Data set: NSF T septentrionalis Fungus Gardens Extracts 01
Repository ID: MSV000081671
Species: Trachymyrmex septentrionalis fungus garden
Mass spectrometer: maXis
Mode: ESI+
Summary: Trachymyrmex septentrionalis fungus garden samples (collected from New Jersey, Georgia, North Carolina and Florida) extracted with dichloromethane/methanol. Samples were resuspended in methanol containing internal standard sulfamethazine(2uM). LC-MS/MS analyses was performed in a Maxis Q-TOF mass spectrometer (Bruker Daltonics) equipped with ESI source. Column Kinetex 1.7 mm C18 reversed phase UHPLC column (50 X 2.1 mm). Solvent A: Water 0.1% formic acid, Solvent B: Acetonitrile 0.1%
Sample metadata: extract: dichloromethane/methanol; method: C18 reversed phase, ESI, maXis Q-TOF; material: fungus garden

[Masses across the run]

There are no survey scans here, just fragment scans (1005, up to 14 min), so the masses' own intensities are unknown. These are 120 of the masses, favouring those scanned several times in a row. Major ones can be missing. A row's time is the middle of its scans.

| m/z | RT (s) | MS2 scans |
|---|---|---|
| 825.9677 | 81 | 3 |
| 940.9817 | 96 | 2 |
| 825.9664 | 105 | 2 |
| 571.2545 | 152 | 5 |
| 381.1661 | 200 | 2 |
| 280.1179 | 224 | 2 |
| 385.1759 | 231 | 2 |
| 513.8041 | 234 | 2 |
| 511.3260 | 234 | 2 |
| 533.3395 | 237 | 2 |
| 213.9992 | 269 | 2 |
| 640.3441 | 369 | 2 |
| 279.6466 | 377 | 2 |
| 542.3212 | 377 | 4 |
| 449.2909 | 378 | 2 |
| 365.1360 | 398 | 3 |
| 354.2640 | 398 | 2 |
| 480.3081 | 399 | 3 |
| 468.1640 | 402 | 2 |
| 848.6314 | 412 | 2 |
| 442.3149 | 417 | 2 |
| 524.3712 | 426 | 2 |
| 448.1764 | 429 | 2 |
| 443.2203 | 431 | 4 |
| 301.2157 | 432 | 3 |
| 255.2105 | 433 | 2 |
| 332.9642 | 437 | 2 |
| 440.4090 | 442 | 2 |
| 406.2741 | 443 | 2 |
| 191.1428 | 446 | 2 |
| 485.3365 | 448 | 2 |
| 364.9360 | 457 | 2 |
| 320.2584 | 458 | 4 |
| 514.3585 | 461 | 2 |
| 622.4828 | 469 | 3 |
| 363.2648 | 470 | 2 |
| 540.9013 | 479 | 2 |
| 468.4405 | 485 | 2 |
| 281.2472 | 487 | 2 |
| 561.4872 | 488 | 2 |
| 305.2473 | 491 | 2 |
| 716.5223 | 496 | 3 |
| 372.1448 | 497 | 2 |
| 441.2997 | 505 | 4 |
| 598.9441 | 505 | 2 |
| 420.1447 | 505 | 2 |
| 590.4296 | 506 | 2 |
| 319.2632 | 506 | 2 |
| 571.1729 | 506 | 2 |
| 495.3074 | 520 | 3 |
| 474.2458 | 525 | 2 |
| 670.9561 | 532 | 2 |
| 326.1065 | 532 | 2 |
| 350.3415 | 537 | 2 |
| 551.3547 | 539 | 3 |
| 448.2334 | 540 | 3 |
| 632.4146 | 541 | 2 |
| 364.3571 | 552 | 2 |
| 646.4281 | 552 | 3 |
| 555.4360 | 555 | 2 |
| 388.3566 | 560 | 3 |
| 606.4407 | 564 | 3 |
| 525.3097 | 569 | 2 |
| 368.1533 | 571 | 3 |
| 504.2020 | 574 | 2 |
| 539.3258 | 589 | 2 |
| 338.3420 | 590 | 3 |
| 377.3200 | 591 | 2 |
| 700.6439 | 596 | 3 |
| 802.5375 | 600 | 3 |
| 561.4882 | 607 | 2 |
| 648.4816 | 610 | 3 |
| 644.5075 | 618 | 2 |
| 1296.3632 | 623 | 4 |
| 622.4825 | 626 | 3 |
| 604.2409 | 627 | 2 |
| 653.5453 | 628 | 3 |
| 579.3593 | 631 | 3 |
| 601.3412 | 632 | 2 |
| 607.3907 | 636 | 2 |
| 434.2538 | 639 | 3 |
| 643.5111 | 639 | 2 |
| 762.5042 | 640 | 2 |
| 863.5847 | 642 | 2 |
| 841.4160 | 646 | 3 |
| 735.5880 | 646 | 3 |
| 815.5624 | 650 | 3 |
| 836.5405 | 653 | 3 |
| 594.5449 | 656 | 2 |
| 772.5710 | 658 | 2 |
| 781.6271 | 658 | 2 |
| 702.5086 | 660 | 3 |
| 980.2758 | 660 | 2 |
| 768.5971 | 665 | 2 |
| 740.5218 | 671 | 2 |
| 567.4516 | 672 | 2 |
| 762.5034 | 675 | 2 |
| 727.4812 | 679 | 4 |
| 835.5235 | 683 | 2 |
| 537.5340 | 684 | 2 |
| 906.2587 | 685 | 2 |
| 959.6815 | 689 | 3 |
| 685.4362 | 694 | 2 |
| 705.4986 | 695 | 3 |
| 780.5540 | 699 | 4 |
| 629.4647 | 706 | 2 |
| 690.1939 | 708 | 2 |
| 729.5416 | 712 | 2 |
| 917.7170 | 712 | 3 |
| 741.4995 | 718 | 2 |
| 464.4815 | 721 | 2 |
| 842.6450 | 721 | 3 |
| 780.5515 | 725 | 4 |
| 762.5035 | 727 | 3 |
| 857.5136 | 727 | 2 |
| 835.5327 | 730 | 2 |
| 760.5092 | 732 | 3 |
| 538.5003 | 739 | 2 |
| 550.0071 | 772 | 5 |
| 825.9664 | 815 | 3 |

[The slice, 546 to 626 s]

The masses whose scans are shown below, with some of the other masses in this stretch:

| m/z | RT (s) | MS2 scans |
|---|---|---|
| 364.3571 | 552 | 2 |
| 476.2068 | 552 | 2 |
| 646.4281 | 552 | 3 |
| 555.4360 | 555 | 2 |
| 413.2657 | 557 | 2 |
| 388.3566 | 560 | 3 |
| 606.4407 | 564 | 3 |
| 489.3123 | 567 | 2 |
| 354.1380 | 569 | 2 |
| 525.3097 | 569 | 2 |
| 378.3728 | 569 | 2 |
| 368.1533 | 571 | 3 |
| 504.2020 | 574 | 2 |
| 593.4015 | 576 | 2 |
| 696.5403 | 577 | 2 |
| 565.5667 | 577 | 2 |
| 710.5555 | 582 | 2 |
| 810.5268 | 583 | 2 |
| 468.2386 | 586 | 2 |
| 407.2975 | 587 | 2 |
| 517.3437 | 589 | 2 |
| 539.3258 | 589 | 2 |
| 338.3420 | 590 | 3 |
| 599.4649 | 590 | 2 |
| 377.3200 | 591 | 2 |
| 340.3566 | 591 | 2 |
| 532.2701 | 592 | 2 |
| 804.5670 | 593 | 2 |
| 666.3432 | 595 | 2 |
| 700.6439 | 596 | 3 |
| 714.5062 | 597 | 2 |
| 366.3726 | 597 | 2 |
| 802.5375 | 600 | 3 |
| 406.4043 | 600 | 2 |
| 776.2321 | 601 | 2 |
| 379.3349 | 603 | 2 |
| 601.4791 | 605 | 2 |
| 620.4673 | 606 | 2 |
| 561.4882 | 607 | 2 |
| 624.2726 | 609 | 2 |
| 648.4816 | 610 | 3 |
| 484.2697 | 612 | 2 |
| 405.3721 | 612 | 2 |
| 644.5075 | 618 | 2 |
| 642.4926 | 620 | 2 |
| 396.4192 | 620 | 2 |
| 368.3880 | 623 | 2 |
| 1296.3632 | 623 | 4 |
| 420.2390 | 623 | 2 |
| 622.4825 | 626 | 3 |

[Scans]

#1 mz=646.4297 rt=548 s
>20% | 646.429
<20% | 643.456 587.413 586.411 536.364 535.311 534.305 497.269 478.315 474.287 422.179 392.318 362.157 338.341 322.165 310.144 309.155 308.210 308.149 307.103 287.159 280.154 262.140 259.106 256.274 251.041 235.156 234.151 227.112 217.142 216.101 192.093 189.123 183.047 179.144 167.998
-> Tentative composition C35H61NNaO8+. A better scan would help confirm this.
Peak assignments:
- m/z 179.144 C12H19O+
- m/z 192.093 C15H12+•
- m/z 216.101 C13H14NO2+
- m/z 217.142 C11H21O4+
- m/z 227.112 C8H19O7+
- m/z 251.041 C11H9NO6+•
- m/z 259.106 C11H17NO6+•
- m/z 262.140 C13H21NNaO3+
- m/z 280.154 C15H22NO4+
- m/z 307.103 C13H18NNaO6+•
- m/z 308.149 C16H22NO5+
- m/z 308.210 C20H29NaO+•
- m/z 309.155 C13H25O8+
- m/z 310.144 C19H20NO3+
- m/z 322.165 C17H24NO5+
- m/z 338.341 C22H44NO+
- m/z 362.157 C17H25NNaO6+
- m/z 422.179 C19H29NNaO8+
- m/z 534.305 C27H45NNaO8+
- m/z 535.311 C27H46NNaO8+•
- m/z 586.411 C35H56NO6+
- m/z 646.429 C35H61NNaO8+ (precursor)

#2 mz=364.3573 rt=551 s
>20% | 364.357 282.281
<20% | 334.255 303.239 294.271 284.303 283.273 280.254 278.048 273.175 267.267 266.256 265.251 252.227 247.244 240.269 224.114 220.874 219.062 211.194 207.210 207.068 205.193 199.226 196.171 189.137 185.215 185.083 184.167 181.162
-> Tentative composition C24H46NO+. A better scan would help confirm this.

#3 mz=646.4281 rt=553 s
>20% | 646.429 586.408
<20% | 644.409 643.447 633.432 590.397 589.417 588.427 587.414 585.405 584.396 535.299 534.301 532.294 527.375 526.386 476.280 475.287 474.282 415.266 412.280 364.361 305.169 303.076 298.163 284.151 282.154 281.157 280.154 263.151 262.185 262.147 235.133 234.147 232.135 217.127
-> C35H61NNaO8+; most likely C35H61NO8 as [M+Na]+. No structure assigned. A better scan would help confirm this.
Peak assignments:
- m/z 234.147 C12H21NNaO2+
- m/z 235.133 C14H19O3+
- m/z 280.154 C15H22NO4+
- m/z 282.154 C11H24NO7+
- m/z 298.163 C13H25NNaO5+
- m/z 412.280 C24H39NNaO3+
- m/z 415.266 C20H40NaO7+
- m/z 474.282 C25H41NNaO6+
- m/z 526.386 C31H53NNaO4+
- m/z 534.301 C27H45NNaO8+
- m/z 586.408 C33H57NNaO6+ (C2H4O2 lost)
- m/z 587.414 C33H58NNaO6+•
- m/z 588.427 C35H58NO6+
- m/z 646.429 C35H61NNaO8+ (precursor)

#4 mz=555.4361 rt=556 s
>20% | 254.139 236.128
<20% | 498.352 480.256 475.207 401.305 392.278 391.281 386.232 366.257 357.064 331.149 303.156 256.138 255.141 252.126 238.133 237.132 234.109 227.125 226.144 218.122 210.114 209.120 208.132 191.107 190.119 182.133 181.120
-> C31H59N2O6+; most likely C31H55NO6 as [M+NH4]+. No structure assigned. This ion alone may not settle the call.
Peak assignments:
- m/z 236.128 C13H18NO3+
- m/z 254.139 C13H20NO4+
- m/z 303.156 C13H23N2O6+
- m/z 391.281 C19H39N2O6+

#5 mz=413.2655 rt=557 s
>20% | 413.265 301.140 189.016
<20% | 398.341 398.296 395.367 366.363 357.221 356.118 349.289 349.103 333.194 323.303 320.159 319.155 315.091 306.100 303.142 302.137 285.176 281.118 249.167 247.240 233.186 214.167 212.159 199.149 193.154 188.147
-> C24H38NaO4+; most likely C24H38O4 as [M+Na]+. No structure assigned.
Possible structures for C24H38O4 [M+Na]+ (probability):
- 25% Dioctyl Phthalate, CCCCCCCCOC(=O)c1ccccc1C(=O)OCCCCCCCC
- 10% Diisooctyl phthalate, CC(C)CCCCCOC(=O)c1ccccc1C(=O)OCCCCCC(C)C
- 65% other
Peak assignments:
- m/z 189.016 C8H6NaO4+
- m/z 199.149 C15H19+
- m/z 301.140 C16H22NaO4+
- m/z 413.265 C24H38NaO4+ (precursor)

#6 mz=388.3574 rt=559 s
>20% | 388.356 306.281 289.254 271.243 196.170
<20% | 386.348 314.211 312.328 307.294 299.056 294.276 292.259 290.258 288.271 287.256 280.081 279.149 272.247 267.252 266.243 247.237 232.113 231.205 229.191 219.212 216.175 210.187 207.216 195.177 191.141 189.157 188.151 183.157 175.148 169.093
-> Tentative composition C26H46NO+. A better scan would help confirm this.

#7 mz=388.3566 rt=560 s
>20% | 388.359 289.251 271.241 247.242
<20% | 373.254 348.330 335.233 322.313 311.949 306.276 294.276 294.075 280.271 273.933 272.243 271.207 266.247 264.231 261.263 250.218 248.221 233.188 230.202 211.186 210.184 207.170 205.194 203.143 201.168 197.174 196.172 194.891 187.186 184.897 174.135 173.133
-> Tentative composition C26H46NO+.

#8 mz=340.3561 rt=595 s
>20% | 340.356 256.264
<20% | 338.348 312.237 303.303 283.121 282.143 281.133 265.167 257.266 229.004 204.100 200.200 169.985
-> Ion formula C22H46NO+; adduct and structure open. A better scan would help confirm this.
Peak assignments:
- m/z 256.264 C16H34NO+ (C6H12 lost)
- m/z 340.356 C22H46NO+ (precursor)

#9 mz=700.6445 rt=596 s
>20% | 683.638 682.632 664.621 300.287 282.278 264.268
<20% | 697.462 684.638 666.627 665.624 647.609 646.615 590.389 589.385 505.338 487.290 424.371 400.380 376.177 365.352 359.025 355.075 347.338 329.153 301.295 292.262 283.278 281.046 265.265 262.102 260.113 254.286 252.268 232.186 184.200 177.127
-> C42H86NO6+; most likely C42H85NO6 as [M+H]+. No structure assigned. Likely class: Sphingolipids.
Peak assignments:
- m/z 177.127 C12H17O+
- m/z 252.268 C17H34N+
- m/z 264.268 C18H34N+
- m/z 282.278 C18H36NO+
- m/z 646.615 C42H80NO3+ (3 H2O lost)
- m/z 664.621 C42H82NO4+ (2 H2O lost)
- m/z 682.632 C42H84NO5+ (H2O lost)

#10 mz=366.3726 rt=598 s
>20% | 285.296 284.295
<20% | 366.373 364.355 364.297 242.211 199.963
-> [M+H]+ of C24H47NO; probably N-cyclohexyloctadecanamide, CCCCCCCCCCCCCCCCCC(=O)NC1CCCCC1 or a near isomer. A better scan would help confirm this.
Peak assignments:
- m/z 284.295 C18H38NO+ (C6H10 lost)
- m/z 366.373 C24H48NO+ (precursor)

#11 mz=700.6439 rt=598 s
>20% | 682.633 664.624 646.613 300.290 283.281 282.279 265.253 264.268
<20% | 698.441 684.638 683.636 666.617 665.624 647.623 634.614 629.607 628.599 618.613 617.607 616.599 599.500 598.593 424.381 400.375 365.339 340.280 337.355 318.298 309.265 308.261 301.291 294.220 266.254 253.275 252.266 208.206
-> C42H86NO6+; most likely C42H85NO6 as [M+H]+. No structure assigned. Likely class: Sphingolipids.
Peak assignments:
- m/z 208.206 C14H26N+
- m/z 264.268 C18H34N+
- m/z 265.253 C18H33O+
- m/z 282.279 C18H36NO+
- m/z 300.290 C18H38NO2+
- m/z 629.607 C39H81O5+ (C3H5NO lost)
- m/z 634.614 C41H80NO3+
- m/z 646.613 C42H80NO3+ (3 H2O lost)
- m/z 664.624 C42H82NO4+ (2 H2O lost)
- m/z 682.633 C42H84NO5+ (H2O lost)

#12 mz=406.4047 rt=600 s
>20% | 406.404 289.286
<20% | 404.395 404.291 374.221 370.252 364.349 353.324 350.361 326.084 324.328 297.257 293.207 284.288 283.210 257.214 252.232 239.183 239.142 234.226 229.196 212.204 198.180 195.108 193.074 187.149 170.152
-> Tentative composition C27H52NO+. A better scan would help confirm this.

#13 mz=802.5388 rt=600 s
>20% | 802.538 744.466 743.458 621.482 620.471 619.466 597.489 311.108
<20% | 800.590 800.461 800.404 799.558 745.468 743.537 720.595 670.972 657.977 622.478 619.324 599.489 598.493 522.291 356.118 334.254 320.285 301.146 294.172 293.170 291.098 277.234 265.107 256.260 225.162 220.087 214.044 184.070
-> A weak lead: PC 38:7;O, C46H78NO9P, [M+H-H2O]+.
Peak assignments:
- m/z 225.162 C10H26O3P+
- m/z 265.107 C14H17O5+
- m/z 291.098 C12H20O6P+
- m/z 311.108 C22H15O2+
- m/z 334.254 C24H32N+
- m/z 597.489 C39H65O4+
- m/z 619.466 C34H68O7P+
- m/z 621.482 C34H70O7P+
- m/z 622.478 C33H69NO7P+
- m/z 743.537 C45H76O6P+ (CHNO2 lost)
- m/z 802.538 C46H77NO8P+ (precursor)

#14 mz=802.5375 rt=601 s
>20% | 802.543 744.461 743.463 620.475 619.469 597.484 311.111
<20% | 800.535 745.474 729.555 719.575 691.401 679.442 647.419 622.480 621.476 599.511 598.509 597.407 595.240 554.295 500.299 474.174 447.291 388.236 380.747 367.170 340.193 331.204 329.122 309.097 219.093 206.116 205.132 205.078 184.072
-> Likely the lipid PC 36:5 (C44H78NO8P, [M+Na]+). A better scan would help confirm this.
Peak assignments:
- m/z 367.170 C26H23O2+
- m/z 647.419 C41H60O4P+
- m/z 743.463 C41H69NaO8P+ (C3H9N lost)
- m/z 745.474 C41H71NaO8P+ (C3H7N lost)
- m/z 802.543 C44H78NNaO8P+ (precursor)

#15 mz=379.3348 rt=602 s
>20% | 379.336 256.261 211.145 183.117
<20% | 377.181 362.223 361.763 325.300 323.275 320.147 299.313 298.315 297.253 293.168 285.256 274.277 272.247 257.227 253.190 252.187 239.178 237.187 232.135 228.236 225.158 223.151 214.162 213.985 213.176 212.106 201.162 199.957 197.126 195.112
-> Tentative composition C28H43+. A better scan would help confirm this. Much of the strong signal is not assigned to this ion.

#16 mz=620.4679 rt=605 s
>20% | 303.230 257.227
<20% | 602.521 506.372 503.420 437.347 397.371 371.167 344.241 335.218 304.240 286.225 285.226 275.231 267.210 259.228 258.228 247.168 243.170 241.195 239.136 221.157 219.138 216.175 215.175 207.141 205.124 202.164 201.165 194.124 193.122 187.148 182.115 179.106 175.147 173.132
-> C40H62NO4+; most likely C40H58O4 as [M+NH4]+. No structure assigned.
Peak assignments:
- m/z 173.132 C13H17+
- m/z 175.147 C13H19+
- m/z 179.106 C11H15O2+
- m/z 187.148 C14H19+
- m/z 193.122 C12H17O2+
- m/z 219.138 C14H19O2+
- m/z 247.168 C16H23O2+
- m/z 257.227 C19H29+
- m/z 267.210 C20H27+
- m/z 304.240 C20H32O2+•

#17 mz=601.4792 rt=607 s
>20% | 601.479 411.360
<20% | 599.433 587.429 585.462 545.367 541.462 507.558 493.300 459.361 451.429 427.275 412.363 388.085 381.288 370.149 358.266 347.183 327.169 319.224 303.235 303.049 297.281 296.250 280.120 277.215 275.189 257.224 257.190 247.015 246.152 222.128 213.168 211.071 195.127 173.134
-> Tentative composition C36H66NaO5+.
Peak assignments:
- m/z 257.190 C18H25O+
- m/z 277.215 C18H29O2+
- m/z 319.224 C18H32NaO3+
- m/z 347.183 C18H28NaO5+
- m/z 411.360 C27H48NaO+
- m/z 541.462 C36H61O3+
- m/z 601.479 C36H66NaO5+ (precursor)

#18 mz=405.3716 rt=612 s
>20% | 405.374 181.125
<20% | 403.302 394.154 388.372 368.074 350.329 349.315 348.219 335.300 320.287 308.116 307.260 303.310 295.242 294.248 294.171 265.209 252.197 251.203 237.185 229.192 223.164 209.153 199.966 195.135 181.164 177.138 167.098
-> Ion formula C27H49O2+; adduct and structure open. A better scan would help confirm this.

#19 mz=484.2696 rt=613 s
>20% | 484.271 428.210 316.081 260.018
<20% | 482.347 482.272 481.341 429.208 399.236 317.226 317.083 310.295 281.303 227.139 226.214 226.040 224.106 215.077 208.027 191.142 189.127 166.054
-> Tentative composition C29H34N5O2+. A better scan would help confirm this.

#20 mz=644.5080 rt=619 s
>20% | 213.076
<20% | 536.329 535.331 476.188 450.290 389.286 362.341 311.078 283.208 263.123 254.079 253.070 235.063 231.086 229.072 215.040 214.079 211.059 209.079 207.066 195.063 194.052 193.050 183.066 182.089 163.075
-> Tentative composition C36H70NO8+. A better scan would help confirm this.
Peak assignments:
- m/z 193.050 C10H9O4+
- m/z 213.076 C10H13O5+
- m/z 253.070 C12H13O6+

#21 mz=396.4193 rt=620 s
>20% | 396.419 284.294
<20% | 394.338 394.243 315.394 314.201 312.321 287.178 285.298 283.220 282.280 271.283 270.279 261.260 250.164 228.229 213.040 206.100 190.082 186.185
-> [M+H]+ of C26H53NO; a weak lead is N-octyloctadecanamide, CCCCCCCCCCCCCCCCCC(=O)NCCCCCCCC or something close to it.
Possible structures for C26H53NO [M+H]+ (probability):
- 37% N-octyloctadecanamide, CCCCCCCCCCCCCCCCCC(=O)NCCCCCCCC
- 3% 16-methyl-N-octylheptadecanamide, CCCCCCCCNC(=O)CCCCCCCCCCCCCCC(C)C
- 60% other
Peak assignments:
- m/z 186.185 C11H24NO+
- m/z 270.279 C17H36NO+
- m/z 282.280 C18H36NO+
- m/z 284.294 C18H38NO+
- m/z 396.419 C26H54NO+ (precursor)

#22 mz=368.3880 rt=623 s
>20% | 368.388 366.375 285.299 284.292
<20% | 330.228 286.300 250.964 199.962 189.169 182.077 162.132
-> Ion formula C24H50NO+; adduct and structure open. A better scan would help confirm this. Much of the strong signal is not assigned to this ion.

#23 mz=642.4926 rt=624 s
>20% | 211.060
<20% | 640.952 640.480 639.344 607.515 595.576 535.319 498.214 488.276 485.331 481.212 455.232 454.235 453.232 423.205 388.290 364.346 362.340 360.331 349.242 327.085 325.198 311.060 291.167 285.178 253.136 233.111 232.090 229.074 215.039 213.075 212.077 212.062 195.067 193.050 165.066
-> Tentative composition C36H68NO8+. This ion alone may not settle the call.
Peak assignments:
- m/z 193.050 C10H9O4+
- m/z 211.060 C10H11O5+
- m/z 212.077 C6H14NO7+
- m/z 213.075 C10H13O5+

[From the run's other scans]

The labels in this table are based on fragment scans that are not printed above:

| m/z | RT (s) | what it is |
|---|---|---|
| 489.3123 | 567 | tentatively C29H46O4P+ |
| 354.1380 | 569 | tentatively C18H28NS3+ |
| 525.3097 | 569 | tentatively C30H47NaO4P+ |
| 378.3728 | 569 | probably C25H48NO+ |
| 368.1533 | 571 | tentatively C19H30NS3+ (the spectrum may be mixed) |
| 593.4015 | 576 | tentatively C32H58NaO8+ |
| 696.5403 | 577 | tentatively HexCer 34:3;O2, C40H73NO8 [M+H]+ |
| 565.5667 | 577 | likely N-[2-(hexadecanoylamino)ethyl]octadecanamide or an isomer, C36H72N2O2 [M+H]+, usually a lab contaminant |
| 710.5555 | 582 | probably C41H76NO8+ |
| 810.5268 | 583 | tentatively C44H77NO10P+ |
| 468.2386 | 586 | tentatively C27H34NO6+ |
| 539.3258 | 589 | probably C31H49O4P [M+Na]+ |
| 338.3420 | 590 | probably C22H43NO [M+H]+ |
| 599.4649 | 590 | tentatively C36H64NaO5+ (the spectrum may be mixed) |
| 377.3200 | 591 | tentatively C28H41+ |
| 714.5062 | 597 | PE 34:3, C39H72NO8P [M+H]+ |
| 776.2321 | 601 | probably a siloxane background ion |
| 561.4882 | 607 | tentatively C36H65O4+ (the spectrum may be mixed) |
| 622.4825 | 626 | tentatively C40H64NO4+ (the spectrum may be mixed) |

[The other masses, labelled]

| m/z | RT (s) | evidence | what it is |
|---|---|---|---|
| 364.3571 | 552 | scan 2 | tentatively C24H46NO+ |
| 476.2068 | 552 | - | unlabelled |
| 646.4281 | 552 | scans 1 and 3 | probably C35H61NO8 [M+Na]+ |
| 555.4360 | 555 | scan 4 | probably C31H55NO6 [M+NH4]+ |
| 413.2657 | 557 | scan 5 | probably C24H38O4 [M+Na]+ |
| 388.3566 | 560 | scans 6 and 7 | tentatively C26H46NO+ |
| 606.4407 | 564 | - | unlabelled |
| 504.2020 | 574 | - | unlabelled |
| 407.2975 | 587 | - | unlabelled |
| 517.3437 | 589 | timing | probably [M+H]+ of the molecule that gives 539.3258 (C31H49O4P) |
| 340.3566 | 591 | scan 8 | probably C22H46NO+ |
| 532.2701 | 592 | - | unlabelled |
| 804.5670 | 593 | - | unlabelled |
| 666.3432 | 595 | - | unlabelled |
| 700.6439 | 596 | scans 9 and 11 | probably C42H85NO6 [M+H]+ |
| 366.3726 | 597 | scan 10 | likely N-cyclohexyloctadecanamide or an isomer, C24H47NO [M+H]+, usually a lab contaminant |
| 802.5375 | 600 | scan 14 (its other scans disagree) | likely PC 36:5, C44H78NO8P [M+Na]+ |
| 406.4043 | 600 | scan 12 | tentatively C27H52NO+ |
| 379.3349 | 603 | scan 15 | tentatively C28H43+ (the spectrum may be mixed) |
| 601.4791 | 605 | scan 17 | tentatively C36H66NaO5+ |
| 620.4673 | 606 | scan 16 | probably C40H58O4 [M+NH4]+ |
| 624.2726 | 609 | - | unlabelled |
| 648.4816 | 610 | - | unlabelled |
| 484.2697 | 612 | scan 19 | tentatively C29H34N5O2+ |
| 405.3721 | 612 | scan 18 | probably C27H49O2+ |
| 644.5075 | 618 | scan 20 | tentatively C36H70NO8+ |
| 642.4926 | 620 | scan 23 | tentatively C36H68NO8+ |
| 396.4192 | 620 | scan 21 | tentatively N-octyloctadecanamide or an isomer, C26H53NO [M+H]+, usually a lab contaminant |
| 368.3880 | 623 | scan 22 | probably C24H50NO+ (the spectrum may be mixed) |
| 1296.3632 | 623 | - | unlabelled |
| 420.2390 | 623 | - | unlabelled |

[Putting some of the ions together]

- At 589 s, 2 masses probably come from one molecule, C31H49O4P: 539.3258 [M+Na]+ and 517.3437 [M+H]+.